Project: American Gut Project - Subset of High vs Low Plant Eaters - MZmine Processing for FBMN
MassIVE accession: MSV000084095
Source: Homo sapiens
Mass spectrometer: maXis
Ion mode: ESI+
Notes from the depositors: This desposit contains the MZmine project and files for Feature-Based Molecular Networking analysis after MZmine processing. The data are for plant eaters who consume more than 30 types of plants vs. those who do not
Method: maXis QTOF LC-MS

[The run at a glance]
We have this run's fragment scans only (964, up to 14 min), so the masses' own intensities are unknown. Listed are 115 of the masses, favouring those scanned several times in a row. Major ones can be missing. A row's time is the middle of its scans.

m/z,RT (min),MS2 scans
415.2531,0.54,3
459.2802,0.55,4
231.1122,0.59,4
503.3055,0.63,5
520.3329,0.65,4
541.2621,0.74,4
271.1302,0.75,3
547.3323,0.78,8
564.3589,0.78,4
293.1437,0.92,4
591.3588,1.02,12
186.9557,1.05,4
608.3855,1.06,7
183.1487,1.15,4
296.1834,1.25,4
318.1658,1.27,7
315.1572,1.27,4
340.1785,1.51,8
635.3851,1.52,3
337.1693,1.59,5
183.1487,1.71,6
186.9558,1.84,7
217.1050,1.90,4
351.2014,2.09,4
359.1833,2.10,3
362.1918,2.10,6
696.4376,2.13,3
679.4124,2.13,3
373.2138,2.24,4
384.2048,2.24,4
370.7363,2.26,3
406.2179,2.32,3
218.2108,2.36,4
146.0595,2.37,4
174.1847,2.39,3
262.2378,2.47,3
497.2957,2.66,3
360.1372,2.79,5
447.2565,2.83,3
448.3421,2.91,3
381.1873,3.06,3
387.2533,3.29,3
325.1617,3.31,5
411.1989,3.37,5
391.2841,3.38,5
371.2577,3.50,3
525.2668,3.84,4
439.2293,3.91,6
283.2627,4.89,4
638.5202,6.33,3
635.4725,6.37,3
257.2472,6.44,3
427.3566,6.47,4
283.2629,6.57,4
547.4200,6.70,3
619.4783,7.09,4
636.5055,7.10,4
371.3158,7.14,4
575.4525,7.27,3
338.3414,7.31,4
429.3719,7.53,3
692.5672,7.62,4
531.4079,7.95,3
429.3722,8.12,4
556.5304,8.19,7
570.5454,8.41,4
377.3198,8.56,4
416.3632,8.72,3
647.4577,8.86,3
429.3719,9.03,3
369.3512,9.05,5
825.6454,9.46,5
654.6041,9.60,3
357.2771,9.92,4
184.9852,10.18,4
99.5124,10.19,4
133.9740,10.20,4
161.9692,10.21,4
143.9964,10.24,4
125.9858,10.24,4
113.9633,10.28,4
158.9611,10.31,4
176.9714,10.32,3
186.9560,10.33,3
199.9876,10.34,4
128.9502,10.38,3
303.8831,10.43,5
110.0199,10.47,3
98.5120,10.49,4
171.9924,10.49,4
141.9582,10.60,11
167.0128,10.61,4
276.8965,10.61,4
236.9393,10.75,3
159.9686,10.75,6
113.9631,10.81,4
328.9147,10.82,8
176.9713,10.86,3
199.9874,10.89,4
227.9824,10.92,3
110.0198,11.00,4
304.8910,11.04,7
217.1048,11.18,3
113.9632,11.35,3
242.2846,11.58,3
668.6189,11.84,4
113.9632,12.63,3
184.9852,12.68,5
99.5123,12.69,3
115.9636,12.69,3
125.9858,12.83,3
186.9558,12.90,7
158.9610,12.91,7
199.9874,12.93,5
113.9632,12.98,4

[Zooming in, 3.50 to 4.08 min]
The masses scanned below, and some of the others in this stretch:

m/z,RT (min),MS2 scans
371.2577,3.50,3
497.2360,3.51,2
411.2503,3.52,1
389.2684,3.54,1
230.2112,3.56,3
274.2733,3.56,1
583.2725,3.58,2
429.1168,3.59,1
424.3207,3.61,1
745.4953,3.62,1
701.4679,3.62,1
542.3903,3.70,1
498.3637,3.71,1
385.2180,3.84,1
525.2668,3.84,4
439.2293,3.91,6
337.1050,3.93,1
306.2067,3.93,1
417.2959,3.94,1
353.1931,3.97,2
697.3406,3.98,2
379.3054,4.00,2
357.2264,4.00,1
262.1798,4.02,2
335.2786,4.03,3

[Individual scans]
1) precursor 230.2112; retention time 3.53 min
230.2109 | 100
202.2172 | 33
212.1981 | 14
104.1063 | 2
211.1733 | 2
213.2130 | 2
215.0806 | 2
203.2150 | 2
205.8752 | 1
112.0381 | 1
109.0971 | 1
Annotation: Likely formula C13H27NO2 ([M+H]+, ion C13H28NO2+). A better scan would help confirm this. Estimated probability 0.89.
Peak assignments:
- 230.2109: C13H28NO2+ (precursor)
- 202.2172: C12H28NO+ (CO lost)
- 104.1063: C5H14NO+

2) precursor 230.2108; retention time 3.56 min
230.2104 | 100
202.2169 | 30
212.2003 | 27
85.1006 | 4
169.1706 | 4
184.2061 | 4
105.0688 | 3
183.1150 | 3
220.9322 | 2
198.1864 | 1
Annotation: Likely formula C13H27NO2 ([M+H]+, ion C13H28NO2+). Estimated probability 0.96.
Peak assignments:
- 230.2104: C13H28NO2+ (precursor)
- 212.2003: C13H26NO+ (H2O lost)
- 202.2169: C12H28NO+ (CO lost)
- 184.2061: C12H26N+ (CH2O2 lost)
- 105.0688: C8H9+
- 85.1006: C6H13+

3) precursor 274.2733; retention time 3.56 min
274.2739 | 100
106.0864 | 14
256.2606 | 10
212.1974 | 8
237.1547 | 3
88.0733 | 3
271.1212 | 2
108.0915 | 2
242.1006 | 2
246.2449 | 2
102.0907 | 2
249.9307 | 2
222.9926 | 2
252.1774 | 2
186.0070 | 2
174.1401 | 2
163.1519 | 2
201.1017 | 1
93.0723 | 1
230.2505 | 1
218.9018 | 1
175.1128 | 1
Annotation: Composition C16H36NO2+; not identified further.

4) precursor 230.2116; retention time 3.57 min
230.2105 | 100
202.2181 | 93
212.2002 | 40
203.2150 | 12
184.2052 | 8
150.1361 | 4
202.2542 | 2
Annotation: Composition C13H28NO2+; not identified further. A better scan would help confirm this.

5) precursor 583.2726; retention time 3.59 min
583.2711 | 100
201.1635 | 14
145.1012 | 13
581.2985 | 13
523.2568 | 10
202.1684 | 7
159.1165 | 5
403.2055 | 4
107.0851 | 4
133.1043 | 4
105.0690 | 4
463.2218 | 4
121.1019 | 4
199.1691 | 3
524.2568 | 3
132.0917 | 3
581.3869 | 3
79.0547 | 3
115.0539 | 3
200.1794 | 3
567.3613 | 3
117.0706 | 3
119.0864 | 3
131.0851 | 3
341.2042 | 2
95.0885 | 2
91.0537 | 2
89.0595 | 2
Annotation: Tentative composition C27H44NaO12+. A better scan would help confirm this. Estimated probability 0.77.
Peak assignments:
- 583.2711: C27H44NaO12+ (precursor)
- 403.2055: C21H32NaO6+
- 201.1635: C15H21+
- 199.1691: C12H23O2+
- 159.1165: C12H15+
- 145.1012: C11H13+
- 131.0851: C10H11+
- 115.0539: C9H7+
- 107.0851: C8H11+
- 105.0690: C8H9+
- 91.0537: C7H7+
- 89.0595: C4H9O2+
- 79.0547: C6H7+

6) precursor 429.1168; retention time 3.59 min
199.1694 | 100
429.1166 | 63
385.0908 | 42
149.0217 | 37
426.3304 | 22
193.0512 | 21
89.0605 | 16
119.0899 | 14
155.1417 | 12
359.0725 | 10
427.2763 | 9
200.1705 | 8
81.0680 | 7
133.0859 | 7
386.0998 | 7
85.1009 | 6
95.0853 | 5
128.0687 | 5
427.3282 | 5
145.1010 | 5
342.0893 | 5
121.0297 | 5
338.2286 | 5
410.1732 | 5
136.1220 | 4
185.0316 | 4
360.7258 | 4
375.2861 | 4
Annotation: Fragments with one fitting formula: 133.0859 C6H13O3+, 95.0853 C7H11+, 89.0605 C4H9O2+, 85.1009 C6H13+. Often a marker: 89.0605 (polyethylene glycol unit); isomers are possible.

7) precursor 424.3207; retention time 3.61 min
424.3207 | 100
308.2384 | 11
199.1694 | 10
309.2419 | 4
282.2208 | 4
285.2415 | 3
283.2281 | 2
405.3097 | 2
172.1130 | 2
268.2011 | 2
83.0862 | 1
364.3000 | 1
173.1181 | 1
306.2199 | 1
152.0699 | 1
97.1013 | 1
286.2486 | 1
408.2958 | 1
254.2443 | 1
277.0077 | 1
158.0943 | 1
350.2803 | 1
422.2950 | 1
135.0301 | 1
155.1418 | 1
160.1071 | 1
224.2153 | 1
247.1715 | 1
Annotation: Precursor loses C2H4O2 to 364.3000. Fragments with one fitting formula: 160.1071 C6H14N3O2+, 97.1013 C7H13+, 83.0862 C6H11+.

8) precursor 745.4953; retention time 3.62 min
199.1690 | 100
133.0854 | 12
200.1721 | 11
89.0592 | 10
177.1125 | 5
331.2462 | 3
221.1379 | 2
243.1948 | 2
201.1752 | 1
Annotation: [M+H]+ of C36H72O15; best candidate, uncertain: CCCCCCCCCC(=O)OCCOCCOCCOCCOCCOCCOCCOCCOCCOCCOCCOCCOCCO. Estimated probability 0.68. Class: Fatty Acyls.
Peak assignments:
- 199.1690: C12H23O2+
- 177.1125: C8H17O4+
- 133.0854: C6H13O3+
- 89.0592: C4H9O2+
Possible structures for C36H72O15 [M+H]+ (probability):
- CCCCCCCCCC(=O)OCCOCCOCCOCCOCCOCCOCCOCCOCCOCCOCCOCCOCCO, p=68%
- other, p=32%

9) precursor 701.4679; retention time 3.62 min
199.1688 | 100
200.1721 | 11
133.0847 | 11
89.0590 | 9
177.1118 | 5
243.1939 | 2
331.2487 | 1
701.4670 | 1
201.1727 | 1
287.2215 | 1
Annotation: Composition C34H69O14+; not identified further. Estimated probability 0.96. Class: Fatty Acyls.
Peak assignments:
- 701.4670: C34H69O14+ (precursor)
- 199.1688: C12H23O2+
- 177.1118: C8H17O4+
- 133.0847: C6H13O3+
- 89.0590: C4H9O2+

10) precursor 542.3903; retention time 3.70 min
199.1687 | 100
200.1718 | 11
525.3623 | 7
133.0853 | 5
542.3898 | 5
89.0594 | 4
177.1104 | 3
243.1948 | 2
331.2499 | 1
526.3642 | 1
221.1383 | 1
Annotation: [M+NH4]+ of C26H52O10, probably CCCCCCCCCC(=O)OCCOCCOCCOCCOCCOCCOCCOCCO. Estimated probability 0.71. Class: Fatty Acyls.
Peak assignments:
- 542.3898: C26H56NO10+ (precursor)
- 525.3623: C26H53O10+ (NH3 lost)
- 199.1687: C12H23O2+ (piece *CCOC(=O)CCCCCCCCC)
- 133.0853: C6H13O3+ (piece *CCOCCOCCO)
- 89.0594: C4H9O2+ (piece *CCOCCO)
Possible structures for C26H52O10 [M+NH4]+ (probability):
- CCCCCCCCCC(=O)OCCOCCOCCOCCOCCOCCOCCOCCO, p=71%
- other, p=29%

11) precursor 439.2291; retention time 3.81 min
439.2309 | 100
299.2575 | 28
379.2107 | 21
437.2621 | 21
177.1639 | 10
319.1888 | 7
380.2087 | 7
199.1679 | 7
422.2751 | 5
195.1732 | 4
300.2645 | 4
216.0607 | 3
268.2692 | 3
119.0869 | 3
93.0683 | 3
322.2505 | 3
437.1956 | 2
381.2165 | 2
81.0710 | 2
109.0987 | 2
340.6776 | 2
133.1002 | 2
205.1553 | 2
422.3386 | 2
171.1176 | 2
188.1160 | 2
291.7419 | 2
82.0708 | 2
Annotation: Tentative composition C21H36NaO8+. Estimated probability 0.65.
Peak assignments:
- 439.2309: C21H36NaO8+ (precursor)
- 379.2107: C21H31O6+
- 299.2575: C18H35O3+
- 205.1553: C12H22NaO+
- 199.1679: C12H23O2+
- 195.1732: C13H23O+
- 177.1639: C13H21+
- 133.1002: C10H13+

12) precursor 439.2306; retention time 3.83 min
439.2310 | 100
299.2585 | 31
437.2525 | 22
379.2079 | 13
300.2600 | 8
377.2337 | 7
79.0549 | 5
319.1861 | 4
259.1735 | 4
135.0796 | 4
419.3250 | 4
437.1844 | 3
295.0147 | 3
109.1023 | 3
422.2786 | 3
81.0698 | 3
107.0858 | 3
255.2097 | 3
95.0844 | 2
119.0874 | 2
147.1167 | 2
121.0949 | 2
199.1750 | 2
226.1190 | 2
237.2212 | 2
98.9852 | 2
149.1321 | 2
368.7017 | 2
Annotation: Likely formula C21H36O8 ([M+Na]+, ion C21H36NaO8+). Estimated probability 0.90. Class: Carboxylic acids and derivatives. A better scan would help confirm this.
Peak assignments:
- 439.2310: C21H36NaO8+ (precursor)
- 379.2079: C19H32NaO6+ (C2H4O2 lost)
- 319.1861: C17H28NaO4+
- 299.2585: C18H35O3+
- 255.2097: C19H27+
- 237.2212: C16H29O+
- 149.1321: C11H17+
- 147.1167: C11H15+
- 135.0796: C9H11O+
- 107.0858: C8H11+
- 95.0844: C7H11+
- 81.0698: C6H9+
- 79.0549: C6H7+

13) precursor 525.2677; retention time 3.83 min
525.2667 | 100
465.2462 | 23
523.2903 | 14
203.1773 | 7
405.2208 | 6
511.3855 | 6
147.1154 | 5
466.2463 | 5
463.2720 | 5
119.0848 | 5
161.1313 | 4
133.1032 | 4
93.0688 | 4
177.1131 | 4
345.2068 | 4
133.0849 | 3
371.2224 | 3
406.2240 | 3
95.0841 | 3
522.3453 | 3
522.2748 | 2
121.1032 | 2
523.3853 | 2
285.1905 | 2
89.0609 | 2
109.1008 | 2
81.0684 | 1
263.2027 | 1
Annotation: Precursor loses C2H4O2 to 465.2462. Fragments with one fitting formula: 161.1313 C12H17+, 119.0848 C9H11+, 109.1008 C8H13+, 93.0688 C7H9+.

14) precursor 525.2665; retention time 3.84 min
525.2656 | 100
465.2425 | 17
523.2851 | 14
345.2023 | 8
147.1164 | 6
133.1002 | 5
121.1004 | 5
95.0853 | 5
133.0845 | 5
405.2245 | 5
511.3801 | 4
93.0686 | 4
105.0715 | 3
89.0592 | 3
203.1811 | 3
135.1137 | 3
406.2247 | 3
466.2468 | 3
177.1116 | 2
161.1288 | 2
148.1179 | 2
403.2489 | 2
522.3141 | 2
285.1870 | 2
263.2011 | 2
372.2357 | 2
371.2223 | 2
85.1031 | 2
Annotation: Precursor loses C2H4O2 to 465.2425, C6H12O6 to 345.2023. Fragments with one fitting formula: 147.1164 C11H15+, 133.1002 C10H13+, 121.1004 C9H13+, 95.0853 C7H11+, 89.0592 C4H9O2+. Often a marker: 89.0592 (polyethylene glycol unit); isomers are possible.

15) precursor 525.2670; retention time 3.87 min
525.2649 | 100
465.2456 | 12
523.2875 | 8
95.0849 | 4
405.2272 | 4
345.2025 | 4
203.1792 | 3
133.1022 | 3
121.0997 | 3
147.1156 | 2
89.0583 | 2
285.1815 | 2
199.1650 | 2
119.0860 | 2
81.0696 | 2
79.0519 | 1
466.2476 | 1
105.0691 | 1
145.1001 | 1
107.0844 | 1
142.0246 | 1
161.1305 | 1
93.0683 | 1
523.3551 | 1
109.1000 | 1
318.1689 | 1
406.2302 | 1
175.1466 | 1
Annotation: Precursor loses C2H4O2 to 465.2456, C6H12O6 to 345.2025. Fragments with one fitting formula: 147.1156 C11H15+, 145.1001 C11H13+, 119.0860 C9H11+, 107.0844 C8H11+, 105.0691 C8H9+, 95.0849 C7H11+, 89.0583 C4H9O2+, 81.0696 C6H9+. Often a marker: 89.0583 (polyethylene glycol unit); isomers are possible.

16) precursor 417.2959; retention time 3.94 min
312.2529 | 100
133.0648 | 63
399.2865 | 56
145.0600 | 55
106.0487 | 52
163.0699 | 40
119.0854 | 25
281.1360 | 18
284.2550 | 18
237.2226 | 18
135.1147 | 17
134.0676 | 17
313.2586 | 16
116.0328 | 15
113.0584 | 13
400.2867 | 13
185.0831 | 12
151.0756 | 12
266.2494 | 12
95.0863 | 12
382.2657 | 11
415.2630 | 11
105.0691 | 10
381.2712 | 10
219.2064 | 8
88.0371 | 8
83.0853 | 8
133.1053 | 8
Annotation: Likely formula C21H40N2O6 ([M+H]+, ion C21H41N2O6+). Estimated probability 0.93.
Peak assignments:
- 399.2865: C21H39N2O5+ (H2O lost)
- 381.2712: C21H37N2O4+ (2 H2O lost)
- 312.2529: C18H34NO3+
- 219.2064: C11H27N2O2+
- 185.0831: C12H11NO+•
- 163.0699: C5H11N2O4+
- 151.0756: C9H11O2+
- 145.0600: C5H9N2O3+
- 133.0648: C9H9O+
- 119.0854: C9H11+
- 116.0328: C4H6NO3+
- 113.0584: C6H9O2+
- 106.0487: C3H8NO3+
- 105.0691: C8H9+
- 83.0853: C6H11+
Possible structures for C21H40N2O6 [M+H]+ (probability):
- CCCCCCCCCCCCCC(O)CC(=O)NCC(=O)NC(CO)C(=O)O (in silico), p=13%
- CC(C)CCCCCCCCCCC(O)CC(=O)NCC(=O)NC(CO)C(=O)O (in silico), p=5%
- other, p=82%

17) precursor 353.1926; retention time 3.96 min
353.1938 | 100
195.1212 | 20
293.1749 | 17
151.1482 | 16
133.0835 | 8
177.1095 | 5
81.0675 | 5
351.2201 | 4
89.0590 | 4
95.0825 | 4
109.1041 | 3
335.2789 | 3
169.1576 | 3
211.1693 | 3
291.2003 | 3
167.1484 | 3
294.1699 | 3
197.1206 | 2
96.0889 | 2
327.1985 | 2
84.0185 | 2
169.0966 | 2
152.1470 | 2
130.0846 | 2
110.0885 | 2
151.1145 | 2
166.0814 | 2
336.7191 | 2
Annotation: Likely formula C17H30O6 ([M+Na]+, ion C17H30NaO6+). Estimated probability 0.94.
Peak assignments:
- 353.1938: C17H30NaO6+ (precursor)
- 293.1749: C17H25O4+
- 211.1693: C13H23O2+
- 195.1212: C8H19O5+
- 169.1576: C11H21O+
- 151.1482: C11H19+
- 89.0590: C4H9O2+
Possible structures for C17H30O6 [M+Na]+ (probability):
- CCCCCCCCC(OC(C)=O)C(COC(C)=O)OC(C)=O (in silico), p=5%
- 2,2-bis(acetyloxymethyl)nonyl acetate, CCCCCCCC(COC(C)=O)(COC(C)=O)COC(C)=O, p=5%
- other, p=90%

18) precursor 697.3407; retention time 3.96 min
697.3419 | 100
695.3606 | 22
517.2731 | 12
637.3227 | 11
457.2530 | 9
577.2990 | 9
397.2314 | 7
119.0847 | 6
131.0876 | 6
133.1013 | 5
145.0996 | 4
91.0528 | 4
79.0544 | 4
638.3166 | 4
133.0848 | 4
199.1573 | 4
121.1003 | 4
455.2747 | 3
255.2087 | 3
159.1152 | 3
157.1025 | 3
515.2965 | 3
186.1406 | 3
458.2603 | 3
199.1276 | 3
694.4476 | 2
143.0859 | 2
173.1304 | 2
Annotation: Fragments with one fitting formula: 143.0859 C11H11+, 133.1013 C10H13+, 121.1003 C9H13+, 119.0847 C9H11+, 79.0544 C6H7+.

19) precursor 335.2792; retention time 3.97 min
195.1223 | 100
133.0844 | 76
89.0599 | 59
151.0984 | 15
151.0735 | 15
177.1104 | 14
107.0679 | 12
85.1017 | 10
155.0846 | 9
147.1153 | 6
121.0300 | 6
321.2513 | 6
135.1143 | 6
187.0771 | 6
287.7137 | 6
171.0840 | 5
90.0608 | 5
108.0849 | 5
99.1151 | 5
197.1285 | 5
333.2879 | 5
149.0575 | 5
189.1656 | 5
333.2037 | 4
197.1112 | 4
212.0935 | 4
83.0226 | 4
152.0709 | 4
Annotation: Likely formula C18H38O5 ([M+H]+, ion C18H39O5+). A better scan would help confirm this. Estimated probability 0.74.
Peak assignments:
- 195.1223: C8H19O5+
- 147.1153: C11H15+
- 85.1017: C6H13+
Possible structures for C18H38O5 [M+H]+ (probability):
- 2-[2-[2-(2-decoxyethoxy)ethoxy]ethoxy]ethanol, CCCCCCCCCCOCCOCCOCCOCCO, p=28%
- 2-[2-[2-[2-(3-methylnonoxy)ethoxy]ethoxy]ethoxy]ethanol, CCCCCCC(C)CCOCCOCCOCCOCCO, p=4%
- 2-[2-[2-[2-(2-methylnonoxy)ethoxy]ethoxy]ethoxy]ethanol, CCCCCCCC(C)COCCOCCOCCOCCO, p=4%
- 2-[2-[2-[2-(6-methylnonoxy)ethoxy]ethoxy]ethoxy]ethanol, CCCC(C)CCCCCOCCOCCOCCOCCO, p=3%
- other, p=61%

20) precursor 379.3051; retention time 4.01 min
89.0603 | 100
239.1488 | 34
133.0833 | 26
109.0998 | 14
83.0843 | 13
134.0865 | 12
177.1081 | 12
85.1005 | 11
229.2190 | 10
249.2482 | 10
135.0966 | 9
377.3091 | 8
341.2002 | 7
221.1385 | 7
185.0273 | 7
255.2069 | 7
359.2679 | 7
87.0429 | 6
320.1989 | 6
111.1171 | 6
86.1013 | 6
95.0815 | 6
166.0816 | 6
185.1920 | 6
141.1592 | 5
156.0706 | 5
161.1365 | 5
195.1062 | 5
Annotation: Tentative composition C20H43O6+. Estimated probability 0.59.
Peak assignments:
- 239.1488: C10H23O6+
- 221.1385: C10H21O5+
- 111.1171: C8H15+
- 109.0998: C8H13+
- 89.0603: C4H9O2+
- 87.0429: C4H7O2+
- 85.1005: C6H13+
- 83.0843: C6H11+
Possible structures for C20H42O6 [M+H]+ (probability):
- 2-[2-[2-[2-(2-decoxyethoxy)ethoxy]ethoxy]ethoxy]ethanol, CCCCCCCCCCOCCOCCOCCOCCOCCO, p=39%
- CC(C)CCCCCCCOCCOCCOCCOCCOCCO, p=6%
- other, p=55%

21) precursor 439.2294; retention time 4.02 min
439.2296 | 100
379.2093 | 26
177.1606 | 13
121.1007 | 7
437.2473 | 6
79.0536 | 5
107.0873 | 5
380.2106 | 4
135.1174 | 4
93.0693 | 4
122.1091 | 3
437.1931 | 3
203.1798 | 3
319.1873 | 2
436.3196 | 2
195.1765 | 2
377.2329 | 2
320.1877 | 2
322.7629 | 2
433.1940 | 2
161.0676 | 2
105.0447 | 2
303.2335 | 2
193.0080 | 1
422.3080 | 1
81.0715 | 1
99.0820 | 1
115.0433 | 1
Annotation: Tentative composition C21H36NaO8+. Estimated probability 0.80.
Peak assignments:
- 439.2296: C21H36NaO8+ (precursor)
- 203.1798: C15H23+
- 135.1174: C10H15+
- 121.1007: C9H13+
- 93.0693: C7H9+
- 79.0536: C6H7+

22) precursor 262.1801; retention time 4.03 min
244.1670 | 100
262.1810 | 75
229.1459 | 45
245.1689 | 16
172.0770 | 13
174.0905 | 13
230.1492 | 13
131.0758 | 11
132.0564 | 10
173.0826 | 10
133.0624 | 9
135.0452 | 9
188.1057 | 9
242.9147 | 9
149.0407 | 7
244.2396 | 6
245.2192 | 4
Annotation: Composition C16H24NO2+; not identified further. A better scan would help confirm this.

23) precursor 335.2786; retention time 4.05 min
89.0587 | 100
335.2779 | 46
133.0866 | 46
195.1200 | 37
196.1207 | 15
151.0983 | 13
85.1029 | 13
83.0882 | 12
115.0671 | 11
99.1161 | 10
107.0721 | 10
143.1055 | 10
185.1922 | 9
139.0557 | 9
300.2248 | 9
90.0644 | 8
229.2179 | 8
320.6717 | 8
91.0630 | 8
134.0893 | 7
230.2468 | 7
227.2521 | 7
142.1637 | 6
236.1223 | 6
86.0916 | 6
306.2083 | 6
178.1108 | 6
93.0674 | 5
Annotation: Tentative composition C18H39O5+. A better scan would help confirm this.

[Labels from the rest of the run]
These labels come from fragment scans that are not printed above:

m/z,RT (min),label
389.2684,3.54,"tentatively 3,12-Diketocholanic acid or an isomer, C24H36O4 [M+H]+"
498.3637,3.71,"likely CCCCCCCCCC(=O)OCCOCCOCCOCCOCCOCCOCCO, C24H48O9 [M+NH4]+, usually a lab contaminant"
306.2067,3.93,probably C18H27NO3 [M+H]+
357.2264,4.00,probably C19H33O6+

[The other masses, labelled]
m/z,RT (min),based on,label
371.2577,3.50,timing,"probably [M+H-H2O]+ of the molecule that gives 389.2684 (tentatively 3,12-Diketocholanic acid or an isomer)"
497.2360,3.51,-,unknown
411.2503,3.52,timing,"probably [M+Na]+ of the molecule that gives 389.2684 (tentatively 3,12-Diketocholanic acid or an isomer)"
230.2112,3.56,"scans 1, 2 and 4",probably C13H27NO2 [M+H]+
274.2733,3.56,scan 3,probably C16H36NO2+
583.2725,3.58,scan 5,tentatively C27H44NaO12+
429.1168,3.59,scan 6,unknown
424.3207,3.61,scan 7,unknown
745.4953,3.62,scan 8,"tentatively CCCCCCCCCC(=O)OCCOCCOCCOCCOCCOCCOCCOCCOCCOCCOCCOCCOCCO, C36H72O15 [M+H]+, usually a lab contaminant"
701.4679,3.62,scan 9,C34H69O14+
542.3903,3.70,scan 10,"likely CCCCCCCCCC(=O)OCCOCCOCCOCCOCCOCCOCCOCCO, C26H52O10 [M+NH4]+, usually a lab contaminant"
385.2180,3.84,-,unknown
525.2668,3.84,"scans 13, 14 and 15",unknown
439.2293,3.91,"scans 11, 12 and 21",probably C21H36O8 [M+Na]+
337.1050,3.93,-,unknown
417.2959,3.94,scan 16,probably C21H40N2O6 [M+H]+
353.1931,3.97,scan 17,probably C17H30O6 [M+Na]+
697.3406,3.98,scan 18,unknown
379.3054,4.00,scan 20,tentatively C20H43O6+
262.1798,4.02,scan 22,probably C16H24NO2+
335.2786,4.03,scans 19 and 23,probably C18H38O5 [M+H]+

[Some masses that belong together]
- At 3.54 min, 3 masses probably come from one molecule, tentatively 3,12-Diketocholanic acid or an isomer (C24H36O4): 389.2684 [M+H]+, 411.2503 [M+Na]+ and 371.2577 [M+H-H2O]+.